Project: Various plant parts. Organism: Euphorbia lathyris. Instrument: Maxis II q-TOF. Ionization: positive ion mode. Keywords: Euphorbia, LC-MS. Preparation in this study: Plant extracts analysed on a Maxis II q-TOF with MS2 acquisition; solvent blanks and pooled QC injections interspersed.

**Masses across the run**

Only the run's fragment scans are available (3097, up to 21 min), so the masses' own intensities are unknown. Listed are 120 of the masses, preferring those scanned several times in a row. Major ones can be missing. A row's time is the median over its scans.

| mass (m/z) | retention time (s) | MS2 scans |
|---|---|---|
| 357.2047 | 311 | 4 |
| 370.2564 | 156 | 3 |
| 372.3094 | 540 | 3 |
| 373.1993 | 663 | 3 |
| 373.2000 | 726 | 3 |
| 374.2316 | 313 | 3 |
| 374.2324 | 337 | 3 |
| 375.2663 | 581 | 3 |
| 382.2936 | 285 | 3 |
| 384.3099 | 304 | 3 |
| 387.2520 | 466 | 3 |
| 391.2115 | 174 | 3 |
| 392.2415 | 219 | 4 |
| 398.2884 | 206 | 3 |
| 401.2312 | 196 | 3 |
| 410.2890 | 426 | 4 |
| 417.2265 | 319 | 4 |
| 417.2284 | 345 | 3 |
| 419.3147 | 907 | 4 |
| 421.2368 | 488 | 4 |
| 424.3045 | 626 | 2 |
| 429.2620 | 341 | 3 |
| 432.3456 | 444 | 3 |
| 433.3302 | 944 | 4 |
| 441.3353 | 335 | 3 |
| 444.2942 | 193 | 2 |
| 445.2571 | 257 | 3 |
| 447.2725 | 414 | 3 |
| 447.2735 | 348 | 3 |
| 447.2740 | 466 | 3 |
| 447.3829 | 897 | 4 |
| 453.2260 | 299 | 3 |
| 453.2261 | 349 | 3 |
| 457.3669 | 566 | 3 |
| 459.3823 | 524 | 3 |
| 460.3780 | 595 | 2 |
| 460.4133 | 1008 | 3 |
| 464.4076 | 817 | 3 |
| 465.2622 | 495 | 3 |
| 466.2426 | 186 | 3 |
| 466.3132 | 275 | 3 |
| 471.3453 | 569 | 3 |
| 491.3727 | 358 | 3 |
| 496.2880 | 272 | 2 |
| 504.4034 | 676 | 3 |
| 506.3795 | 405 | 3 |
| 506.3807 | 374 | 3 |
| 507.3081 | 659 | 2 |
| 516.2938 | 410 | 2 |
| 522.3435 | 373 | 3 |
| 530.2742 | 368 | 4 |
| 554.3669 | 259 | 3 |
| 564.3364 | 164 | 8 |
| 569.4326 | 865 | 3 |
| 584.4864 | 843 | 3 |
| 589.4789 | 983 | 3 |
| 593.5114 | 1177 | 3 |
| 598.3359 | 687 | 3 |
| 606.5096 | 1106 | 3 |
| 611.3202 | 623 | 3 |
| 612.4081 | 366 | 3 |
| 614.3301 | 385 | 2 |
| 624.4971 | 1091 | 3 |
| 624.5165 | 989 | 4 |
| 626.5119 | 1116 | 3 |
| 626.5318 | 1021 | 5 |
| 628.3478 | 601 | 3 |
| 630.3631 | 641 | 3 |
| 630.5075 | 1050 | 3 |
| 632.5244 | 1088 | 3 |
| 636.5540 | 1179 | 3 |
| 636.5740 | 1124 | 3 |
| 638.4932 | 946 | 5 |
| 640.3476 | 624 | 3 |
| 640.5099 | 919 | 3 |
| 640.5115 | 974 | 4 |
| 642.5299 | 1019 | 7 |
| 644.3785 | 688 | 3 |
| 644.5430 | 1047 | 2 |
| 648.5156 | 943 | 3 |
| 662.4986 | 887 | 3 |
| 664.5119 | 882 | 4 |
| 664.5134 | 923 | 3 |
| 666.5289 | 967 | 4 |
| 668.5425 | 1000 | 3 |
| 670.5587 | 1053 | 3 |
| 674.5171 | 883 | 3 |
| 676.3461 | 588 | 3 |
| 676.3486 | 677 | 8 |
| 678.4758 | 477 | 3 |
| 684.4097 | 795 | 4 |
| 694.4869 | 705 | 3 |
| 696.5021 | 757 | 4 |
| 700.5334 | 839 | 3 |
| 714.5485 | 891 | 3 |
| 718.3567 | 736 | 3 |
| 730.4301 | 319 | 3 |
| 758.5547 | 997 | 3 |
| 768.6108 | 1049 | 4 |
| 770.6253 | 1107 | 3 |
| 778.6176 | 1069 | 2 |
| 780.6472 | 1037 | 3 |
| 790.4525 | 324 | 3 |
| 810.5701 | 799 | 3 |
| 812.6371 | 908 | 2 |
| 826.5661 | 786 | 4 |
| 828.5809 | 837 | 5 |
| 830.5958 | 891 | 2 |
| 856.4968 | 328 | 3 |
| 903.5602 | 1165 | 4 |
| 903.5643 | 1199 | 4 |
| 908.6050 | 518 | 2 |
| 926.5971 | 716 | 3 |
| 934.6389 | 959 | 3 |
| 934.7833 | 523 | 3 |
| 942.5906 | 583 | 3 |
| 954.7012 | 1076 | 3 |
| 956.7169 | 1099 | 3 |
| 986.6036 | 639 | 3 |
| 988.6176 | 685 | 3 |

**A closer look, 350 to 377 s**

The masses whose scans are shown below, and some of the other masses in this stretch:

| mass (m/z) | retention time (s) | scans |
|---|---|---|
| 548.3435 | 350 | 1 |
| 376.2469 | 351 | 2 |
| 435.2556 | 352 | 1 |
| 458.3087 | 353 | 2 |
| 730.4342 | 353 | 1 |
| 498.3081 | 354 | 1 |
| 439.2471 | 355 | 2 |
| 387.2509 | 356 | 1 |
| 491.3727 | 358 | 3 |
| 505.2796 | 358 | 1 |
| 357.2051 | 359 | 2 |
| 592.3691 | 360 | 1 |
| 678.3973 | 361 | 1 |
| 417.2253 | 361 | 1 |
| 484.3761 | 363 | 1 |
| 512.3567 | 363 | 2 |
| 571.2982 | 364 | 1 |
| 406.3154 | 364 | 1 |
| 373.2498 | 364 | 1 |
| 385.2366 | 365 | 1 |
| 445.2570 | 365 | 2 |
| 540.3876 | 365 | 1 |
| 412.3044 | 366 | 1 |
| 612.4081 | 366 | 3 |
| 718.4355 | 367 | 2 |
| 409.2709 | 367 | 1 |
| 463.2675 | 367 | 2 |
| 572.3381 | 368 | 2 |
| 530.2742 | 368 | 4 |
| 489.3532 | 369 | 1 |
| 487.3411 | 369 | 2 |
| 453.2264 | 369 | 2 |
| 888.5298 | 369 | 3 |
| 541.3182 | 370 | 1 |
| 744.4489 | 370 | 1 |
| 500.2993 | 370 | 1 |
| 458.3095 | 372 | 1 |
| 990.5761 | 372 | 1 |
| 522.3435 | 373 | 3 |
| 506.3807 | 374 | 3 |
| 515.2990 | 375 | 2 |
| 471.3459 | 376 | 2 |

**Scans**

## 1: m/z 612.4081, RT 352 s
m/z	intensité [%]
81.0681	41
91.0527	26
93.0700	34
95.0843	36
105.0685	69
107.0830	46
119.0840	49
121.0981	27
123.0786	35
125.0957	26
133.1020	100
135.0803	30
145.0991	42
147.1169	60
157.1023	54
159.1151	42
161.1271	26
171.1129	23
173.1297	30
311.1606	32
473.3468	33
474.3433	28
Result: Small ions: 147.1169 C11H15+, 135.0803 C9H11O+, 125.0957 C8H13O+, 105.0685 C8H9+, 95.0843 C7H11+, 93.0700 C7H9+. Formula: undetermined. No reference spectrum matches.

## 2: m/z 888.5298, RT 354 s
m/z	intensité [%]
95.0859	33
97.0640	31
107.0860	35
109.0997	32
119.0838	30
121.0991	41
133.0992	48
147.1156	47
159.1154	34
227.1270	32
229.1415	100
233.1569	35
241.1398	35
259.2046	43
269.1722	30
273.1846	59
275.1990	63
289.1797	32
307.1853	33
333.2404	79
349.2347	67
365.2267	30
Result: Small ions: 159.1154 C12H15+, 147.1156 C11H15+, 95.0859 C7H11+. Formula: undetermined. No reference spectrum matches.

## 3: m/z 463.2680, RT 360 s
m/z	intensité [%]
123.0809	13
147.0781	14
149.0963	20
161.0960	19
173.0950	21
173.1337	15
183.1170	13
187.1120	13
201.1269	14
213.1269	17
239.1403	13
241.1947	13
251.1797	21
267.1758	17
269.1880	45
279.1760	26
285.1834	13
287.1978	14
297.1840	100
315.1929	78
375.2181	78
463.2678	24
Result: Ion formula probably C26H39O7+. (p = 0.85).
Assigned peaks:
149.0963: C10H13O+
161.0960: C11H13O+
173.0950: C12H13O+
183.1170: C14H15+
201.1269: C14H17O+
213.1269: C15H17O+
239.1403: C17H19O+
241.1947: C18H25+
269.1880: C19H25O+
285.1834: C19H25O2+
287.1978: C19H27O2+
297.1840: C20H25O2+
315.1929: C20H27O3+
463.2678: C26H39O7+ (precursor)

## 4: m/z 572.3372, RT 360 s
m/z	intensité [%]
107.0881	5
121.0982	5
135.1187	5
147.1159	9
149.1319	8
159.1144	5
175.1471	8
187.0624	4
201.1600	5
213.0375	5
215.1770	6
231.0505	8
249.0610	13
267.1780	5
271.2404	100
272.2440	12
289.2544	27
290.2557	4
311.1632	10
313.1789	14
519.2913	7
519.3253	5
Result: C29H50NO10+; most likely C29H46O10 as [M+NH4]+. No structure assigned. (p = 0.90).
Assigned peaks:
147.1159: C11H15+
175.1471: C13H19+
213.0375: C9H9O6+
215.1770: C16H23+
249.0610: C12H11NO5+•
267.1780: C12H27O6+
271.2404: C20H31+
311.1632: C20H23O3+
313.1789: C20H25O3+
519.2913: C29H43O8+ (2 H2O + NH3 lost)

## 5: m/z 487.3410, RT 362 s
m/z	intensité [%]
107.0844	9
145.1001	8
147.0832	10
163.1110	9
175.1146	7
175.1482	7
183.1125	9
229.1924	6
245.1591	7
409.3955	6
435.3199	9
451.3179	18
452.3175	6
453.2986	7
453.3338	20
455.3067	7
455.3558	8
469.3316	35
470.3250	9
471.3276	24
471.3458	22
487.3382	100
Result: Ion formula C30H47O5+; adduct and structure open.

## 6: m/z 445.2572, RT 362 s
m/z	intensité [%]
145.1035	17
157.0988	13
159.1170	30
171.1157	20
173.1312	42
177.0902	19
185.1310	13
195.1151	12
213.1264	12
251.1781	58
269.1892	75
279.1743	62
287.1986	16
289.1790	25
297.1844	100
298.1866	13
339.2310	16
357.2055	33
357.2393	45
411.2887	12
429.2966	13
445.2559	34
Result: Ion formula probably C26H37O6+. (p = 0.78). Class: Prenol lipids.
Assigned peaks:
171.1157: C13H15+
173.1312: C13H17+
177.0902: C11H13O2+
185.1310: C14H17+
195.1151: C15H15+
213.1264: C15H17O+
251.1781: C19H23+
269.1892: C19H25O+
279.1743: C20H23O+
287.1986: C19H27O2+
289.1790: C18H25O3+
297.1844: C20H25O2+
339.2310: C23H31O2+
357.2055: C22H29O4+ (C4H8O2 lost)
357.2393: C23H33O3+ (C3H4O3 lost)
445.2559: C26H37O6+ (precursor)

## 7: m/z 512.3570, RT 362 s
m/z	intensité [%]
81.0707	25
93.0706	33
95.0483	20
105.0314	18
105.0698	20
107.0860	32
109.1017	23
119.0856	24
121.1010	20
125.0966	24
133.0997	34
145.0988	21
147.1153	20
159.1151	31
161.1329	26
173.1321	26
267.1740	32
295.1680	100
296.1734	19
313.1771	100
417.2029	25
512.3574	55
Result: Ion formula probably C28H50NO7+. A better scan would help confirm this.

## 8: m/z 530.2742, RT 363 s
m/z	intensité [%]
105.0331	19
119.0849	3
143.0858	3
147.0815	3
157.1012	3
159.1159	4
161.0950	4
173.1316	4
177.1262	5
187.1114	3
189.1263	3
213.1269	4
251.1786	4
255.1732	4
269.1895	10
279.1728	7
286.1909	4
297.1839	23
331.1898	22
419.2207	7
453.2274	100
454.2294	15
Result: C29H40NO8+; most likely C29H36O8 as [M+NH4]+. No structure assigned. A better scan would help confirm this. (p = 0.86).
Assigned peaks:
105.0331: C7H5O+
159.1159: C12H15+
177.1262: C12H17O+
251.1786: C19H23+
255.1732: C18H23O+
269.1895: C19H25O+
279.1728: C20H23O+
297.1839: C20H25O2+
331.1898: C20H27O4+
419.2207: C27H31O4+
453.2274: C27H33O6+ (C2H7NO2 lost)

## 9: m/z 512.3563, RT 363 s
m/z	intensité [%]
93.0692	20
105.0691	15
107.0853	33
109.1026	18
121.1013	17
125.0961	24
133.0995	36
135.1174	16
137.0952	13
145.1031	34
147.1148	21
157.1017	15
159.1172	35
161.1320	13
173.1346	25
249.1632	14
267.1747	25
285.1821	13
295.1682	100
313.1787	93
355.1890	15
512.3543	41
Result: Ion formula probably C28H50NO7+. A better scan would help confirm this.

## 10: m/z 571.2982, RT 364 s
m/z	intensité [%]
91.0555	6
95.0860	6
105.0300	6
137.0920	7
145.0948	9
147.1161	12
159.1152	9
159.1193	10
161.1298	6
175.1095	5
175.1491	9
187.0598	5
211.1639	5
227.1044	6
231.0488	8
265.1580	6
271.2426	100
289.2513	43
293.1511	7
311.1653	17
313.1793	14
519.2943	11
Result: Small ions: 159.1152 C12H15+, 147.1161 C11H15+, 95.0860 C7H11+. Formula: undetermined. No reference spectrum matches.

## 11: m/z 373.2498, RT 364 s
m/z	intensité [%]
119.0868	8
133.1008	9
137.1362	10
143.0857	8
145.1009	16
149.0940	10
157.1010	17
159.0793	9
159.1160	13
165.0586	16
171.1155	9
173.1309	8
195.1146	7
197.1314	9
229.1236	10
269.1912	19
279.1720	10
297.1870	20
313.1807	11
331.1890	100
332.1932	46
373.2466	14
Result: Small ions: 173.1309 C13H17+, 171.1155 C13H15+, 159.1160 C12H15+, 157.1010 C12H13+, 145.1009 C11H13+, 143.0857 C11H11+. Formula: undetermined. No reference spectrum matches.

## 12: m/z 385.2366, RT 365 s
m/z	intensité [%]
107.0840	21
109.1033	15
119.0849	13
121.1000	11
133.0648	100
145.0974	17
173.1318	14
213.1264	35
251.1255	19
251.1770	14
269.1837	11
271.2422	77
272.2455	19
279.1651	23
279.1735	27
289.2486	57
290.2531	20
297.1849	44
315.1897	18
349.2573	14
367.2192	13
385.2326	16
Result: Ion formula probably C24H33O4+. (p = 0.85).
Possible structures for C24H32O4 [M+H]+ (probability):
Resibufogenin, CC12CCC(O)CC1CCC1C2CCC2(C)C(c3ccc(=O)oc3)CC3OC312 (0.10)
not listed (0.90)
Assigned peaks:
107.0840: C8H11+
119.0849: C9H11+
133.0648: C9H9O+
173.1318: C13H17+
213.1264: C15H17O+
251.1255: C14H19O4+
251.1770: C19H23+
271.2422: C20H31+
279.1735: C20H23O+
297.1849: C20H25O2+ (C4H8O2 lost)
385.2326: C24H33O4+ (precursor)

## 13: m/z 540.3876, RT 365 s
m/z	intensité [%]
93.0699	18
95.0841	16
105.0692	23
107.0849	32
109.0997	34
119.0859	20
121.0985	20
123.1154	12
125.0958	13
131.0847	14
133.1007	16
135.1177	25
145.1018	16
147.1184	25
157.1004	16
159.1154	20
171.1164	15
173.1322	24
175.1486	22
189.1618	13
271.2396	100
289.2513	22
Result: C30H54NO7+; most likely C30H50O7 as [M+NH4]+. No structure assigned. (p = 0.86).
Assigned peaks:
93.0699: C7H9+
95.0841: C7H11+
105.0692: C8H9+
107.0849: C8H11+
109.0997: C8H13+
119.0859: C9H11+
123.1154: C9H15+
125.0958: C8H13O+
131.0847: C10H11+
157.1004: C12H13+
159.1154: C12H15+
171.1164: C13H15+
173.1322: C13H17+
189.1618: C14H21+
271.2396: C20H31+
289.2513: C20H33O+

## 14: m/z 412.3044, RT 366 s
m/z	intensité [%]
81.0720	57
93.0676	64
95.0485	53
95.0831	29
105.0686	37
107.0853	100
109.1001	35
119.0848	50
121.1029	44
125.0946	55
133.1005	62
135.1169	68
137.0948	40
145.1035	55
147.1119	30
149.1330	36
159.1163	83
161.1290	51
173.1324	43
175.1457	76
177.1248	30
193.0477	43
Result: C23H42NO5+; most likely C23H38O5 as [M+NH4]+. No structure assigned. (p = 0.83).
Assigned peaks:
95.0485: C6H7O+
105.0686: C8H9+
107.0853: C8H11+
109.1001: C8H13+
119.0848: C9H11+
125.0946: C8H13O+
135.1169: C10H15+
137.0948: C9H13O+
159.1163: C12H15+
173.1324: C13H17+
193.0477: C10H9O4+

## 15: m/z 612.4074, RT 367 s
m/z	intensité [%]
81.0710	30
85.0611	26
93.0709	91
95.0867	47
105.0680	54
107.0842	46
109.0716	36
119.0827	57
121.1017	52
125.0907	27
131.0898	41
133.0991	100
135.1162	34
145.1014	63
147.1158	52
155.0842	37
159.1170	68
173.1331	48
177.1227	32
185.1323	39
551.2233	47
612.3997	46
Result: Ion formula probably C33H58NO9+. A better scan would help confirm this.

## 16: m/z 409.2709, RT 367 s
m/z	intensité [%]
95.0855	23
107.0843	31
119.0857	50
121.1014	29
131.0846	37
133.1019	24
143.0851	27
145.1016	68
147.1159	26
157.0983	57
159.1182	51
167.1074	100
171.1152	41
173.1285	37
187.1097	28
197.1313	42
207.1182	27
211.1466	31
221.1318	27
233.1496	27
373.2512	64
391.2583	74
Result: Ion formula C27H37O3+; adduct and structure open. (p = 0.97).
Assigned peaks:
95.0855: C7H11+
107.0843: C8H11+
119.0857: C9H11+
131.0846: C10H11+
143.0851: C11H11+
147.1159: C11H15+
171.1152: C13H15+
187.1097: C13H15O+
197.1313: C15H17+
211.1466: C16H19+
221.1318: C17H17+
373.2512: C27H33O+ (2 H2O lost)
391.2583: C27H35O2+ (H2O lost)

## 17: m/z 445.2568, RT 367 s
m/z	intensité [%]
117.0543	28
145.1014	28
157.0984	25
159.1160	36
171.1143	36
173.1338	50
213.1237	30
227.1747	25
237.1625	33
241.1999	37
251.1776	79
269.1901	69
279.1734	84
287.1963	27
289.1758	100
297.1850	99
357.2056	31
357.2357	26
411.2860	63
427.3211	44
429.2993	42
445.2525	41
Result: Ion formula probably C26H37O6+.

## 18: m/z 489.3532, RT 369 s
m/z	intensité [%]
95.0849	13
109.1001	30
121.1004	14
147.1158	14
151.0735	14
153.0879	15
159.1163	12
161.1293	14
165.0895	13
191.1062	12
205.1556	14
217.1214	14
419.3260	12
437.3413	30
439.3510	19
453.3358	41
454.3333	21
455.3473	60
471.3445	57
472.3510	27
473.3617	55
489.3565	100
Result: Ion formula C30H49O5+; adduct and structure open.

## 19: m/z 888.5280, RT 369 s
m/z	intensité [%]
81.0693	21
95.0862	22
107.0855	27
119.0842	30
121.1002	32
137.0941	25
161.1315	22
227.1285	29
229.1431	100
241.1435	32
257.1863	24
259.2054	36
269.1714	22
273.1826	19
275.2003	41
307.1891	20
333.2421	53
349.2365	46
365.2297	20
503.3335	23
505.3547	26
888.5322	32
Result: Small ions: 119.0842 C9H11+, 107.0855 C8H11+, 81.0693 C6H9+. Formula: undetermined. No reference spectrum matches.

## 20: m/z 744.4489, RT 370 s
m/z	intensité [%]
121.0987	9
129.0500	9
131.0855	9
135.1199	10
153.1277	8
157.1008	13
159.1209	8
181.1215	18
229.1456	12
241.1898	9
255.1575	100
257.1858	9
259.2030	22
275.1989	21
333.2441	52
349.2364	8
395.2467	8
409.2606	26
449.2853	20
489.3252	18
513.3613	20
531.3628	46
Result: Small ions: 157.1008 C12H13+, 131.0855 C10H11+. Formula: undetermined. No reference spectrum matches.

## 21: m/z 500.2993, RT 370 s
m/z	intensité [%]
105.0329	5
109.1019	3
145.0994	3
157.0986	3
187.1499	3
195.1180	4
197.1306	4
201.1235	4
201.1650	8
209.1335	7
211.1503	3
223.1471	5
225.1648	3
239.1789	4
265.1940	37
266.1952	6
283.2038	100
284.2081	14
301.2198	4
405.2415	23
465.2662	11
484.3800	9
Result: C29H42NO6+; most likely C29H38O6 as [M+NH4]+. No structure assigned. (p = 0.97). Class: Prenol lipids.
Assigned peaks:
105.0329: C7H5O+
197.1306: C15H17+
223.1471: C17H19+
265.1940: C20H25+
283.2038: C20H27O+
405.2415: C27H33O3+

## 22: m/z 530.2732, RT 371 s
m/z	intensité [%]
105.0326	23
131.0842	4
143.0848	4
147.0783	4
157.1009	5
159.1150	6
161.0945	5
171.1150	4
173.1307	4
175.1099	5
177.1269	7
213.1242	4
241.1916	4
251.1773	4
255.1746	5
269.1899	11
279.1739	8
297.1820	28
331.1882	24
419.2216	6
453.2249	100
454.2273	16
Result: C29H40NO8+; most likely C29H36O8 as [M+NH4]+. No structure assigned. A better scan would help confirm this. (p = 0.78).
Assigned peaks:
105.0326: C7H5O+
131.0842: C10H11+
157.1009: C12H13+
159.1150: C12H15+
161.0945: C11H13O+
173.1307: C13H17+
175.1099: C12H15O+
177.1269: C12H17O+
251.1773: C19H23+
269.1899: C19H25O+
279.1739: C20H23O+
297.1820: C20H25O2+
331.1882: C20H27O4+
419.2216: C27H31O4+
453.2249: C27H33O6+ (C2H7NO2 lost)

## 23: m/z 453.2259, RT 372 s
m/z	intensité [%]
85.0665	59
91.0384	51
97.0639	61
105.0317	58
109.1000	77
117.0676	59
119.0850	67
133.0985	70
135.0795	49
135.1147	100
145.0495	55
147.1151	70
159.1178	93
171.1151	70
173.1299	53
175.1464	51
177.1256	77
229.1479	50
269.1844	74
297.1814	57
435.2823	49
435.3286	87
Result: Ion formula probably C27H33O6+.

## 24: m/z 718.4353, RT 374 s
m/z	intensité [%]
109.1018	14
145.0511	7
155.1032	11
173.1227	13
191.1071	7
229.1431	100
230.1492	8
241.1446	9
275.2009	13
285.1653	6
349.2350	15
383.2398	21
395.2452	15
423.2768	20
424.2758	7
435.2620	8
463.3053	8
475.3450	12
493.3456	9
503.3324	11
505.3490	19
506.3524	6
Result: Formula: undetermined. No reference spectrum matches.

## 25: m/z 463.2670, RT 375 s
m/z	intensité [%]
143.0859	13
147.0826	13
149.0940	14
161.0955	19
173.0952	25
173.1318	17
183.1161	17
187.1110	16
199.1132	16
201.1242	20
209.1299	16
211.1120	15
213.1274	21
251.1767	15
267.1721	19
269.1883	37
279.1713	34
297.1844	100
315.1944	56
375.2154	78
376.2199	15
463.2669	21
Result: Ion formula probably C26H39O7+. (p = 0.85).
Assigned peaks:
161.0955: C11H13O+
173.0952: C12H13O+
173.1318: C13H17+
183.1161: C14H15+
187.1110: C13H15O+
213.1274: C15H17O+
251.1767: C19H23+
267.1721: C19H23O+
269.1883: C19H25O+
297.1844: C20H25O2+
315.1944: C20H27O3+
375.2154: C22H31O5+ (C4H8O2 lost)
463.2669: C26H39O7+ (precursor)

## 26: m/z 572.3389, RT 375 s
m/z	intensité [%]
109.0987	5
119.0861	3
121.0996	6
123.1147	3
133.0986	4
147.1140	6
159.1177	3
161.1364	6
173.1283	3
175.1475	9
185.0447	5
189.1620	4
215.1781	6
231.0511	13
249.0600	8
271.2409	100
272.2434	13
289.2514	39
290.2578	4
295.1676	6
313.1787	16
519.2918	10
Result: C29H50NO10+; most likely C29H46O10 as [M+NH4]+. No structure assigned. (p = 0.91). Class: Prenol lipids.
Assigned peaks:
175.1475: C13H19+
189.1620: C14H21+
215.1781: C16H23+
231.0511: C12H9NO4+•
249.0600: C9H13O8+
271.2409: C20H31+
289.2514: C20H33O+
295.1676: C20H23O2+
313.1787: C20H25O3+
519.2918: C29H43O8+ (2 H2O + NH3 lost)

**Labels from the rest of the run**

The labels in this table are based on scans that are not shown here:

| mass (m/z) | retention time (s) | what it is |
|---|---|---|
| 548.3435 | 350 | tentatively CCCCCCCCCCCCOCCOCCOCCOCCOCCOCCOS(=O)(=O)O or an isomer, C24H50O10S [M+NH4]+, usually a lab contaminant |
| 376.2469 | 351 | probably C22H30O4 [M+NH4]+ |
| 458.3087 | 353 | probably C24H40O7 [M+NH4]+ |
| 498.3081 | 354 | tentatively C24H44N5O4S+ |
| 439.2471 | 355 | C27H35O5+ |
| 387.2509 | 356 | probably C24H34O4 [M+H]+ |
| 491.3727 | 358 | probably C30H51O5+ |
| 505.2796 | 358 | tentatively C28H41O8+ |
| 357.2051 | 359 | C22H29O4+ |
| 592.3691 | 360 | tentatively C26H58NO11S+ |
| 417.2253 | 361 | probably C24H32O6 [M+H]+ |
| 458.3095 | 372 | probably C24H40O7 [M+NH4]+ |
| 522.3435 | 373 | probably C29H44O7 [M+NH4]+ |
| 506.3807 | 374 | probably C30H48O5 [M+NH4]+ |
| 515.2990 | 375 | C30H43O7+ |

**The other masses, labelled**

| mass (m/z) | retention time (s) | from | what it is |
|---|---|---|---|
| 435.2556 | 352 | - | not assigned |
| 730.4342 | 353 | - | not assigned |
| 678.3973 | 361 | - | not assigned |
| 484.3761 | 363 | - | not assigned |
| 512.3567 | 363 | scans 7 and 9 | tentatively C28H50NO7+ |
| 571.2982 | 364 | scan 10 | not assigned |
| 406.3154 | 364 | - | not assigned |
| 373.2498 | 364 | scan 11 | not assigned |
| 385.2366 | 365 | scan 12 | tentatively C24H33O4+ |
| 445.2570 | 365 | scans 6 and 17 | tentatively C26H37O6+ |
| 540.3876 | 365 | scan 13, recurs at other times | probably C30H50O7 [M+NH4]+ (perhaps background, or a peak's tail) |
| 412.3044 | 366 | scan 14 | probably C23H38O5 [M+NH4]+ |
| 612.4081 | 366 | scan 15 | tentatively C33H58NO9+ |
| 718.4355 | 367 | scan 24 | not assigned |
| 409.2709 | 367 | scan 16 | C27H37O3+ |
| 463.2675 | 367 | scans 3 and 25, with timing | tentatively C26H39O7+, though it may just be [M+Na]+ of the molecule that gives 458.3095 (C24H40O7) |
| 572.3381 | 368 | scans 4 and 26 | probably C29H46O10 [M+NH4]+ |
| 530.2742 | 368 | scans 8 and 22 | probably C29H36O8 [M+NH4]+ |
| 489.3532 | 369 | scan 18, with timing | probably [M+H]+ of the molecule that gives 506.3807 (C30H48O5) |
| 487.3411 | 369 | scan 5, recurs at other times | probably C30H47O5+ (perhaps background, or a peak's tail) |
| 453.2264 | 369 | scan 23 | tentatively C27H33O6+ |
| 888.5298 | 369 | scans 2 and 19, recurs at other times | not assigned (perhaps background, or a peak's tail) |
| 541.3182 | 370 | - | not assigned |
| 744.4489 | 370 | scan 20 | not assigned |
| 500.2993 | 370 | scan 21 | probably C29H38O6 [M+NH4]+ |
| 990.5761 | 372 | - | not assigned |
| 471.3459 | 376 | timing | probably [M+H-H2O]+ of the molecule that gives 506.3807 (C30H48O5) |

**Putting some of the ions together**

- At 374 s, 3 masses probably come from one molecule, C30H48O5: 506.3807 [M+NH4]+, 489.3532 [M+H]+ and 471.3459 [M+H-H2O]+.